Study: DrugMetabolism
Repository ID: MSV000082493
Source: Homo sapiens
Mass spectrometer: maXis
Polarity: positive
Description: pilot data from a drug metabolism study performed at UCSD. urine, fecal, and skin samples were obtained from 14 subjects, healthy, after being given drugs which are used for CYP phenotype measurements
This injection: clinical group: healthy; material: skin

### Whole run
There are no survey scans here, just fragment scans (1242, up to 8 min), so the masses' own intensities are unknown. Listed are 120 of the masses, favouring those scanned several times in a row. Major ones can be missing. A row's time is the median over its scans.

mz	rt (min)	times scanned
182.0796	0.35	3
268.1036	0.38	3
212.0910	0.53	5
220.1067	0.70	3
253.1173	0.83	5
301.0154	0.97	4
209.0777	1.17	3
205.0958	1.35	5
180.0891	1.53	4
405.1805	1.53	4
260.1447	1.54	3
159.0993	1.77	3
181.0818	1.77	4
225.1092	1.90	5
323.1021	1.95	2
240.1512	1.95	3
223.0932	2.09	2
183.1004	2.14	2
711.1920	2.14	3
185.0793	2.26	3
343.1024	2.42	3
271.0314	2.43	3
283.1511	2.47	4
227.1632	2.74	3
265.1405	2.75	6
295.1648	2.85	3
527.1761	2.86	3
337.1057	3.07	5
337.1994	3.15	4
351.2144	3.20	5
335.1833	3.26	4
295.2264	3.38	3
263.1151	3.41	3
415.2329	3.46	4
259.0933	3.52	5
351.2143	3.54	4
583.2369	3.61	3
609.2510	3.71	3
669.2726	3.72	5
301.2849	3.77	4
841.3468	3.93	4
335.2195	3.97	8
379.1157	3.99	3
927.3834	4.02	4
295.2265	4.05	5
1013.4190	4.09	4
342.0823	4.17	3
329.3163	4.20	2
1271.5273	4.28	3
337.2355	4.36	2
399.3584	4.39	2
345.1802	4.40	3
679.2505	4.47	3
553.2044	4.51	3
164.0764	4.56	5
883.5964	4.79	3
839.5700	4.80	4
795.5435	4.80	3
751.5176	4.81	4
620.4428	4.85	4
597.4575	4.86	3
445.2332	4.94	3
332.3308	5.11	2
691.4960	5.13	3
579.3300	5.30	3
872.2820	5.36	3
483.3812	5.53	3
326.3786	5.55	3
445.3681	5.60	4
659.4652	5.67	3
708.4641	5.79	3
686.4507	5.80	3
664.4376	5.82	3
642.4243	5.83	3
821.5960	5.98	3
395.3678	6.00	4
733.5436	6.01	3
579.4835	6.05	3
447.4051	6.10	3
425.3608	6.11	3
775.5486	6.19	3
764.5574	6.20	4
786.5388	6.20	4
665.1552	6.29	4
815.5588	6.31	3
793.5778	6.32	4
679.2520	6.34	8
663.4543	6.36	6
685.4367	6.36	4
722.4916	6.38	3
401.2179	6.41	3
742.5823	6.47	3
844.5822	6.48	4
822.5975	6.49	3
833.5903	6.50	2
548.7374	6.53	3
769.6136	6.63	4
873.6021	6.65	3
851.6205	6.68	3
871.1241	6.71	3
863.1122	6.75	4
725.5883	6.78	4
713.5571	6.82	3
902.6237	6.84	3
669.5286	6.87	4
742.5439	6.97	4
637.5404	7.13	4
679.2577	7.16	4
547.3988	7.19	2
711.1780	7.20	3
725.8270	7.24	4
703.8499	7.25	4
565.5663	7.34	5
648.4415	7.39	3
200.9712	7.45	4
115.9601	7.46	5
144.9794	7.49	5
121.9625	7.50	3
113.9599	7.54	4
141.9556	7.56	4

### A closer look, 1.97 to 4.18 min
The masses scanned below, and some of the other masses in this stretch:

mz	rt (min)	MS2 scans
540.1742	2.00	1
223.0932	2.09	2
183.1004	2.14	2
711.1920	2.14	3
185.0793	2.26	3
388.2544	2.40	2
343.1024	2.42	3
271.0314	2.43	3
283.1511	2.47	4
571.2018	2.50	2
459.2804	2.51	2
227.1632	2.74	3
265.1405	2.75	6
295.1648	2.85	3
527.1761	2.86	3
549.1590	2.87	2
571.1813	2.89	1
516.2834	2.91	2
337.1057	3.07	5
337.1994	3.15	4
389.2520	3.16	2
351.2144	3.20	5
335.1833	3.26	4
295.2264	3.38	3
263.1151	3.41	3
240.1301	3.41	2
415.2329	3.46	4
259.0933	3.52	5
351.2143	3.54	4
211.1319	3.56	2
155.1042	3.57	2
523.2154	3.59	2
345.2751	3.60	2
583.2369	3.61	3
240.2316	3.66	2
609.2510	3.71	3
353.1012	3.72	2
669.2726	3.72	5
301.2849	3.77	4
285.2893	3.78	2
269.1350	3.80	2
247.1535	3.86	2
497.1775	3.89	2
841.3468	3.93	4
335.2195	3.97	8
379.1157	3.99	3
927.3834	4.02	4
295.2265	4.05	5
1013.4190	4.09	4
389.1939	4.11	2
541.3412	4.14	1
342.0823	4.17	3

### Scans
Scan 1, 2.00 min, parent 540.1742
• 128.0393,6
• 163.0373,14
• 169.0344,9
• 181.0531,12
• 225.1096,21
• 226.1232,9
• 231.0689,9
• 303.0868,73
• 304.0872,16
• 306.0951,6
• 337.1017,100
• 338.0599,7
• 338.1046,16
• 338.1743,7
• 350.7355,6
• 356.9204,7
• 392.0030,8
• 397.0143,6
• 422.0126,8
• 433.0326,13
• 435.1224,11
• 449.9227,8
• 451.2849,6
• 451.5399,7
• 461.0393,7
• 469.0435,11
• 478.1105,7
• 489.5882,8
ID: Candidate ion formulas, none certain: C24H30NO13+ 0.10. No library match.

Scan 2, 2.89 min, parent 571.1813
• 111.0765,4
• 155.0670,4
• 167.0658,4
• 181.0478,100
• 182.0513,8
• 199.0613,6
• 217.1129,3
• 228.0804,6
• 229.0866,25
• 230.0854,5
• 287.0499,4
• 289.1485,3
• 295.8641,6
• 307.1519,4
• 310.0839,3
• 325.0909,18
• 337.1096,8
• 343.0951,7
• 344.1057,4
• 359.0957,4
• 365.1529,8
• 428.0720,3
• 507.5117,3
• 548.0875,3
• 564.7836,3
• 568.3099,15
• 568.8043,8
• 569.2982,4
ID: Ion C29H31O12+, likely [M+H]+ of C29H30O12; structure open. (p = 0.81).
Ranked candidates for C29H30O12 [M+H]+:
- COc1cc(C(=O)OCC2OC(Oc3cc(O)cc(C=Cc4ccc(O)cc4)c3)C(O)C(O)C2O)cc(OC)c1O: 38%
- something else: 62%
Peaks:
- 181.0478: C9H9O4+
- 229.0866: C14H13O3+
- 307.1519: C17H23O5+
- 325.0909: C15H17O8+
- 337.1096: C13H21O10+
- 343.0951: C22H15O4+
- 365.1529: C26H21O2+

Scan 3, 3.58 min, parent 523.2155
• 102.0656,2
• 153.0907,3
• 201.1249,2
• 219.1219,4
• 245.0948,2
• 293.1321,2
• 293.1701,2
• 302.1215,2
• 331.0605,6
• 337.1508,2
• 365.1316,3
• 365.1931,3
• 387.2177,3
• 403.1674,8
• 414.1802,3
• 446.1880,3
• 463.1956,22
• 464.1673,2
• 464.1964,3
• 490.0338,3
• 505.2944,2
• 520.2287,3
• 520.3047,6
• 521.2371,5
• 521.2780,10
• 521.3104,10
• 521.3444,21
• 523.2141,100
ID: Ion formula probably C24H36NaO11+. This scan alone may not settle the call.

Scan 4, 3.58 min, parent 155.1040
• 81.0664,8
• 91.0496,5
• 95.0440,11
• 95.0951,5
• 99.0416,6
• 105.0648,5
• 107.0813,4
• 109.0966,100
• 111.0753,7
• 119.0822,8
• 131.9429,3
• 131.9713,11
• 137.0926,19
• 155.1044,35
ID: Ion formula probably C7H16NaO2+. (p = 0.70).
Peaks:
- 99.0416: C3H8NaO2+ loss of C4H8
- 137.0926: C7H14NaO+ loss of H2O
- 155.1044: precursor

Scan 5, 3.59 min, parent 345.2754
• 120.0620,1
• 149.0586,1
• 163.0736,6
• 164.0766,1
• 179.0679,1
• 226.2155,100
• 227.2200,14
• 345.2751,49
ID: Likely CCCCCCCCCCCC(=O)NCCN(CCO)CC(=O)O or a close isomer (C18H36N2O4, [M+H]+). (p = 0.70).
Peaks:
- 163.0736: C10H11O2+
- 226.2155: C14H28NO+
- 345.2751: precursor

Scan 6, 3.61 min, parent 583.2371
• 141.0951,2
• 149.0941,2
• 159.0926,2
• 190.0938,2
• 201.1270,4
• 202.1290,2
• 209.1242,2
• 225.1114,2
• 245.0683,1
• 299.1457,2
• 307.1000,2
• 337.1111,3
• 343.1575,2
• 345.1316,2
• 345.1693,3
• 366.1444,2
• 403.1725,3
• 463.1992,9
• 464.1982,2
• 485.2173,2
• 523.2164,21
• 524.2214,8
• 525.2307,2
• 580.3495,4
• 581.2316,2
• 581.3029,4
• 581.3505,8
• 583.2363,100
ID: Ion formula probably C26H40NaO13+. This scan alone may not settle the call. (p = 0.77).
Peaks:
- 201.1270: C14H17O+
- 225.1114: C12H17O4+
- 343.1575: C13H27O10+
- 345.1316: C17H22NaO6+
- 345.1693: C20H25O5+
- 403.1725: C20H28NaO7+
- 583.2363: precursor

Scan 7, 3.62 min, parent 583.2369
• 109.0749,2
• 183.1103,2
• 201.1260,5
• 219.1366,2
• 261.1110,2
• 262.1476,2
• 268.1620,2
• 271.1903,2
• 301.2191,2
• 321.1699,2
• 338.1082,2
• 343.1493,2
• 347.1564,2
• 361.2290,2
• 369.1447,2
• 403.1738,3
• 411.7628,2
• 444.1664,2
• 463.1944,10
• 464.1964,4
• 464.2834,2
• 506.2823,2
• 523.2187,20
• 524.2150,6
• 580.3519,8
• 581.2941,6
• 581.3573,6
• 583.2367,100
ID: Ion formula probably C26H40NaO13+. This scan alone may not settle the call. (p = 0.77).
Peaks:
- 201.1260: C14H17O+
- 219.1366: C14H19O2+
- 261.1110: C15H17O4+
- 271.1903: C15H27O4+
- 321.1699: C18H25O5+
- 343.1493: C18H24NaO5+
- 361.2290: C20H34NaO4+
- 403.1738: C20H28NaO7+
- 523.2187: C26H35O11+
- 583.2367: precursor

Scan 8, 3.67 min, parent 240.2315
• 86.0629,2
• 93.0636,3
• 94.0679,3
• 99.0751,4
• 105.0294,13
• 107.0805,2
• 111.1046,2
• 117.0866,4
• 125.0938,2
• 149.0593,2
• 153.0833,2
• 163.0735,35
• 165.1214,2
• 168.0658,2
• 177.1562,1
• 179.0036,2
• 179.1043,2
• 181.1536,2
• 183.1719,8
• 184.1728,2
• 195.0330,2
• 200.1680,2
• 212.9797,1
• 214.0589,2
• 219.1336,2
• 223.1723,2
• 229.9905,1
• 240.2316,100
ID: Ion formula probably C15H30NO+. May be an in-source fragment.

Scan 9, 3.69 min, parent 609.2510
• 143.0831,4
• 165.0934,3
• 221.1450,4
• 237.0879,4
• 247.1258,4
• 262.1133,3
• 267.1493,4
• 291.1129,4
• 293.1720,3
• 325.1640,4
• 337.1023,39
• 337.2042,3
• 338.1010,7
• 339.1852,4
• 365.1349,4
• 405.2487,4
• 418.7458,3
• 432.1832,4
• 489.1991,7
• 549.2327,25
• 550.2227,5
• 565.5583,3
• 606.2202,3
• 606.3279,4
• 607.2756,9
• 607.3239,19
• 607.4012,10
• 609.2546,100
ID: Ion formula probably C28H42NaO13+. This scan alone may not settle the call.

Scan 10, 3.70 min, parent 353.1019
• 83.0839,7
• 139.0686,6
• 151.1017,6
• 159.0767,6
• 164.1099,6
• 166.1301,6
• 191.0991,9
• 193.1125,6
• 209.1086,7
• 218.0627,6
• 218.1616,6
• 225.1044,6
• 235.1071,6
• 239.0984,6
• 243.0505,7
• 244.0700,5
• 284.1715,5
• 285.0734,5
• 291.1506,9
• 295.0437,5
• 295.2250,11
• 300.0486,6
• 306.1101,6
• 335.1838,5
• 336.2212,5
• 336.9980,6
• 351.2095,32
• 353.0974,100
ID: Ion formula probably C18H18NaO6+. This ion alone may not settle the call.

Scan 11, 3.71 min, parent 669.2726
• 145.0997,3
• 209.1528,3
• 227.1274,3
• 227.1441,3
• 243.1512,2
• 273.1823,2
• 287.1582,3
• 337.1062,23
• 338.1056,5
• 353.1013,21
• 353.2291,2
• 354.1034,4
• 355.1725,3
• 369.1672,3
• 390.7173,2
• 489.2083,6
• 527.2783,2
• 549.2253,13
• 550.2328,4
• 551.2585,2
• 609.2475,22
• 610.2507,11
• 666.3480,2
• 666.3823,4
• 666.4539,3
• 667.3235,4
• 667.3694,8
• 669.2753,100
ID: Ion formula probably C30H46NaO15+. (p = 0.69).
Peaks:
- 145.0997: C11H13+
- 209.1528: C13H21O2+
- 227.1274: C12H19O4+
- 287.1582: C16H24NaO3+
- 369.1672: C20H26NaO5+
- 489.2083: C24H34NaO9+
- 609.2475: C28H42NaO13+ loss of C2H4O2
- 669.2753: precursor

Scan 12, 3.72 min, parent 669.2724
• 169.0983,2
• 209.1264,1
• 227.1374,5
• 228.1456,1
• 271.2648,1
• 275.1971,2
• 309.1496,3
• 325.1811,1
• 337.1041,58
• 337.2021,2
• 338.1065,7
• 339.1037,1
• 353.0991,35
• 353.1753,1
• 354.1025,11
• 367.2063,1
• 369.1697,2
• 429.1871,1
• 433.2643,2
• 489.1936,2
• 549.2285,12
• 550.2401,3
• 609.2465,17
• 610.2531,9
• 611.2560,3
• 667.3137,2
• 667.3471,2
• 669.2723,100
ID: Ion formula probably C30H46NaO15+. (p = 0.69).
Peaks:
- 227.1374: C14H20NaO+
- 609.2465: C28H42NaO13+ loss of C2H4O2
- 669.2723: precursor

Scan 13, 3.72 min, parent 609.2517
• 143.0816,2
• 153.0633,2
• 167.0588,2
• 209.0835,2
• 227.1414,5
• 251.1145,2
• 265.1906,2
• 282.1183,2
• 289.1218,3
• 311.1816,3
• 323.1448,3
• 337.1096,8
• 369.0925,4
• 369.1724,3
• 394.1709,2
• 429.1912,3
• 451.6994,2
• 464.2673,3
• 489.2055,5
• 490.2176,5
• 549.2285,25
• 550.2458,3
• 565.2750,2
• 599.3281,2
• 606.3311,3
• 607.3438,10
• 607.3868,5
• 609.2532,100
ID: Ion formula probably C28H42NaO13+. (p = 0.59).
Ranked candidates for C28H42O13 [M+Na]+:
- Taxumairol O, CC(=O)OC1CC2(O)C(O)C3C(O)(CO)C(O)CC(OC(C)=O)C3(C)C(OC(C)=O)C(OC(C)=O)C(=C1C)C2(C)C: 14%
- something else: 86%
Peaks:
- 369.1724: C15H29O10+
- 429.1912: C17H33O12+
- 609.2532: precursor

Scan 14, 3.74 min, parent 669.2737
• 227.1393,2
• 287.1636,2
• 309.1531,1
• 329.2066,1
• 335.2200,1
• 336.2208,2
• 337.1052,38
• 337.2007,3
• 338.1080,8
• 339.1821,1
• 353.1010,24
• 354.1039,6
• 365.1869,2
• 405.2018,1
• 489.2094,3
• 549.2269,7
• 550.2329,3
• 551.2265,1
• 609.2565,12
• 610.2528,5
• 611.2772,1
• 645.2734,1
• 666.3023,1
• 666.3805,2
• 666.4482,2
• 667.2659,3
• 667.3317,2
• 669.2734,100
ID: Candidate ion formulas, none certain: C32H45O15+ 0.33. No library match.

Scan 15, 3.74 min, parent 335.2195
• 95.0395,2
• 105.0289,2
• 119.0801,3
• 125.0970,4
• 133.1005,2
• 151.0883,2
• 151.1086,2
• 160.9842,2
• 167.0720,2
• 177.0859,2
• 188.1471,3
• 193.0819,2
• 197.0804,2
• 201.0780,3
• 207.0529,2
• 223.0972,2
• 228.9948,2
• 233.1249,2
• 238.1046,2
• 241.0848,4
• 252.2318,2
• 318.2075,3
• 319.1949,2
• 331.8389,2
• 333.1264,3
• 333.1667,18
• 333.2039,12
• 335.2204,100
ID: Ion formula probably C20H31O4+. This scan alone may not settle the call.

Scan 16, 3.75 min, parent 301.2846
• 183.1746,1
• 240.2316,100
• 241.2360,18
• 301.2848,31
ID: Likely lauramidopropyl dimethylamine oxide, CCCCCCCCCCCC(=O)NCCC[N+](C)(C)[O-] or a close isomer (C17H36N2O2, [M+H]+). (p = 0.76).
Peaks:
- 240.2316: C15H30NO+ loss of C2H7NO
- 301.2848: precursor

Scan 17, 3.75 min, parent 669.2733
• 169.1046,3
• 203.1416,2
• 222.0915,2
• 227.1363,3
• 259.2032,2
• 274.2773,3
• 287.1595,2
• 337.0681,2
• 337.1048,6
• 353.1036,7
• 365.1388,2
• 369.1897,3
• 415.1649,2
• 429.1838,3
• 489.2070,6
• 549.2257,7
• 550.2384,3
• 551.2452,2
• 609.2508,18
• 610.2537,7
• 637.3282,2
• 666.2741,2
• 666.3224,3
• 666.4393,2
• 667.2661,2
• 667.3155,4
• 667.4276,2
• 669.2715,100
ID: Neutral losses: C2H4O2 to 609.2508, C6H12O6 to 489.2070. No confident formula. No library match.

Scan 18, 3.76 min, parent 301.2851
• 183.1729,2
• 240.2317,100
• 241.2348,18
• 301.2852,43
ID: Likely lauramidopropyl dimethylamine oxide, CCCCCCCCCCCC(=O)NCCC[N+](C)(C)[O-] or a close isomer (C17H36N2O2, [M+H]+). (p = 0.76).
Peaks:
- 240.2317: C15H30NO+ loss of C2H7NO
- 301.2852: precursor

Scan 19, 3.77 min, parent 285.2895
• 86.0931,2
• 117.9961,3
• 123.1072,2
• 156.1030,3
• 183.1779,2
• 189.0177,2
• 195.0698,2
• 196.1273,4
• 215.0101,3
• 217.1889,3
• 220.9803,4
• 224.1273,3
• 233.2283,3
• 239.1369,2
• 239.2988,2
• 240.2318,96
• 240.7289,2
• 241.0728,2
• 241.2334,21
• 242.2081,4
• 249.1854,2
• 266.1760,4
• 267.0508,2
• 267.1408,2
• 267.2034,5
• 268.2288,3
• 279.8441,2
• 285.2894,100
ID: Ion formula probably C17H37N2O+. (p = 0.59).
Ranked candidates for C17H36N2O [M+H]+:
- N-[2-(dimethylamino)ethyl]tridecanamide, CCCCCCCCCCCCC(=O)NCCN(C)C: 10%
- N-[3-(Dimethylamino)propyl]dodecanamide, CCCCCCCCCCCC(=O)NCCCN(C)C: 10%
- N-[3-(ethylamino)propyl]dodecanamide, CCCCCCCCCCCC(=O)NCCCNCC: 4%
- something else: 76%
Peaks:
- 240.2318: C15H30NO+ loss of C2H7N
- 285.2894: precursor

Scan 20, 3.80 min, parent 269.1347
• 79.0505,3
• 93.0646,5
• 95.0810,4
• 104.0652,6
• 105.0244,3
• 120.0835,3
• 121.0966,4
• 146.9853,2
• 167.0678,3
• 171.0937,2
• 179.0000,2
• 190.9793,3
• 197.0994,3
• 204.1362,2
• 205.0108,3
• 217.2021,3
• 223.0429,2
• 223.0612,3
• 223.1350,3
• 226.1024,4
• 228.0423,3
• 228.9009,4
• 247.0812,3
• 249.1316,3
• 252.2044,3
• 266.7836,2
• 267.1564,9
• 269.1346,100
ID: Ion formula probably C12H22NaO5+. This ion alone may not settle the call.

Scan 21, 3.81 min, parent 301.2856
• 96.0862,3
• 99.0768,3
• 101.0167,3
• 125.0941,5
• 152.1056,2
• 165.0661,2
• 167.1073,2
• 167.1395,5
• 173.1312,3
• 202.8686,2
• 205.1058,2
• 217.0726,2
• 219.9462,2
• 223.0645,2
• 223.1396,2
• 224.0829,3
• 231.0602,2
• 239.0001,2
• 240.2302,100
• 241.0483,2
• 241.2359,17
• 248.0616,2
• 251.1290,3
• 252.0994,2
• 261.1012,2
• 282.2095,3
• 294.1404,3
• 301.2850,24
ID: Ion C17H37N2O2+, likely [M+H]+ of C17H36N2O2; structure open. This scan alone may not settle the call. (p = 0.90).
Ranked candidates for C17H36N2O2 [M+H]+:
- lauramidopropyl dimethylamine oxide, CCCCCCCCCCCC(=O)NCCC[N+](C)(C)[O-]: 45%
- something else: 55%
Peaks:
- 125.0941: C8H13O+
- 240.2302: C15H30NO+ loss of C2H7NO
- 301.2850: precursor

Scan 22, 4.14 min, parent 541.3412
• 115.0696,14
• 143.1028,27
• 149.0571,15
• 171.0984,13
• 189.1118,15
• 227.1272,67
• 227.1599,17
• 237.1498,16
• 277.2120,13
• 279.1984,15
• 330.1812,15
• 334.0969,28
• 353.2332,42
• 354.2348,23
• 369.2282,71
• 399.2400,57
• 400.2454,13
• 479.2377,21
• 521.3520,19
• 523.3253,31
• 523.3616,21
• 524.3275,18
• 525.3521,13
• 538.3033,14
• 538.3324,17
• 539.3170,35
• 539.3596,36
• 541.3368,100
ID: Neutral losses: H2O to 523.3253. No confident formula. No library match.

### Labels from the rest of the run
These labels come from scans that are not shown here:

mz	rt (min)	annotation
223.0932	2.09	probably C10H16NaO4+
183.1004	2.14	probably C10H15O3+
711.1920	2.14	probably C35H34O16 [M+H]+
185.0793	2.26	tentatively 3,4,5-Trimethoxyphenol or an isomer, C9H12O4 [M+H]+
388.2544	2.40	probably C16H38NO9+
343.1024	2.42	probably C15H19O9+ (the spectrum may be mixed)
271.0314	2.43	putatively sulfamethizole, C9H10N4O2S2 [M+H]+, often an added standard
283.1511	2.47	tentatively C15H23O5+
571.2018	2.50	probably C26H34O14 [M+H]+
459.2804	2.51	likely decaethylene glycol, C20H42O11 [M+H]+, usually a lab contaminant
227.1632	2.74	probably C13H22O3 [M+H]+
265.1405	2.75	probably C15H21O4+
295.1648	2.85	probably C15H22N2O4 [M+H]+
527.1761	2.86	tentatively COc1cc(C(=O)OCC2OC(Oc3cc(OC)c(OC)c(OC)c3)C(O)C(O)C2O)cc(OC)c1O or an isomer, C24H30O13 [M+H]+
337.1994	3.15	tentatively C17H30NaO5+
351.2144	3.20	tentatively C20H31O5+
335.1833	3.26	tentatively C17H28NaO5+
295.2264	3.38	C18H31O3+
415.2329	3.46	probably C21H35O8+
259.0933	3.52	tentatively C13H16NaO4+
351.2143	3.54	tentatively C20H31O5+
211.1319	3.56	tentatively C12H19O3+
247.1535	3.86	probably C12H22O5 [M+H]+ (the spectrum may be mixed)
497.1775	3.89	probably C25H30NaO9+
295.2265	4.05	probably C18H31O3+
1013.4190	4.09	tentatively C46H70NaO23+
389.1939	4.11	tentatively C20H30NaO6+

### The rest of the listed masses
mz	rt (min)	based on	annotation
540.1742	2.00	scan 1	unknown
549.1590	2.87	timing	probably [M+Na]+ of the molecule that gives 527.1761 (C24H30O13)
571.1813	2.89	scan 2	probably C29H30O12 [M+H]+
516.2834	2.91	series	likely an ethoxylated polymer, in a series 44.026 Da apart in neutral mass
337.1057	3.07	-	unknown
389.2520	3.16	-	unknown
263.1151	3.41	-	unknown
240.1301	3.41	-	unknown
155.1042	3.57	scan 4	tentatively C7H16NaO2+
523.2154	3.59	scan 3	tentatively C24H36NaO11+
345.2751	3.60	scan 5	likely CCCCCCCCCCCC(=O)NCCN(CCO)CC(=O)O or an isomer, C18H36N2O4 [M+H]+, usually a lab contaminant
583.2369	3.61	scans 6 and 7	tentatively C26H40NaO13+
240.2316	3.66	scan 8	tentatively C15H30NO+
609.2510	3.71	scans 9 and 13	tentatively C28H42NaO13+
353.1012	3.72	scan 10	tentatively C18H18NaO6+
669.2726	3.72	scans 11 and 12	tentatively C30H46NaO15+
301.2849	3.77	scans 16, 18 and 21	likely lauramidopropyl dimethylamine oxide or an isomer, C17H36N2O2 [M+H]+, usually a lab contaminant
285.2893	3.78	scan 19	tentatively C17H37N2O+
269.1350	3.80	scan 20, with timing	probably [M+Na]+ of the molecule that gives 247.1535 (C12H22O5)
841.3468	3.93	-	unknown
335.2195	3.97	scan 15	tentatively C20H31O4+
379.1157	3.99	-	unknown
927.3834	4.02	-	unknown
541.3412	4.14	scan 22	unknown
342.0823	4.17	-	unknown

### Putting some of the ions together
- At 2.86 min, 2 masses probably come from one molecule, tentatively COc1cc(C(=O)OCC2OC(Oc3cc(OC)c(OC)c(OC)c3)C(O)C(O)C2O)cc(OC)c1O or an isomer (C24H30O13): 527.1761 [M+H]+ and 549.1590 [M+Na]+.
- At 3.86 min, 2 masses probably come from one molecule, C12H22O5: 247.1535 [M+H]+ and 269.1350 [M+Na]+.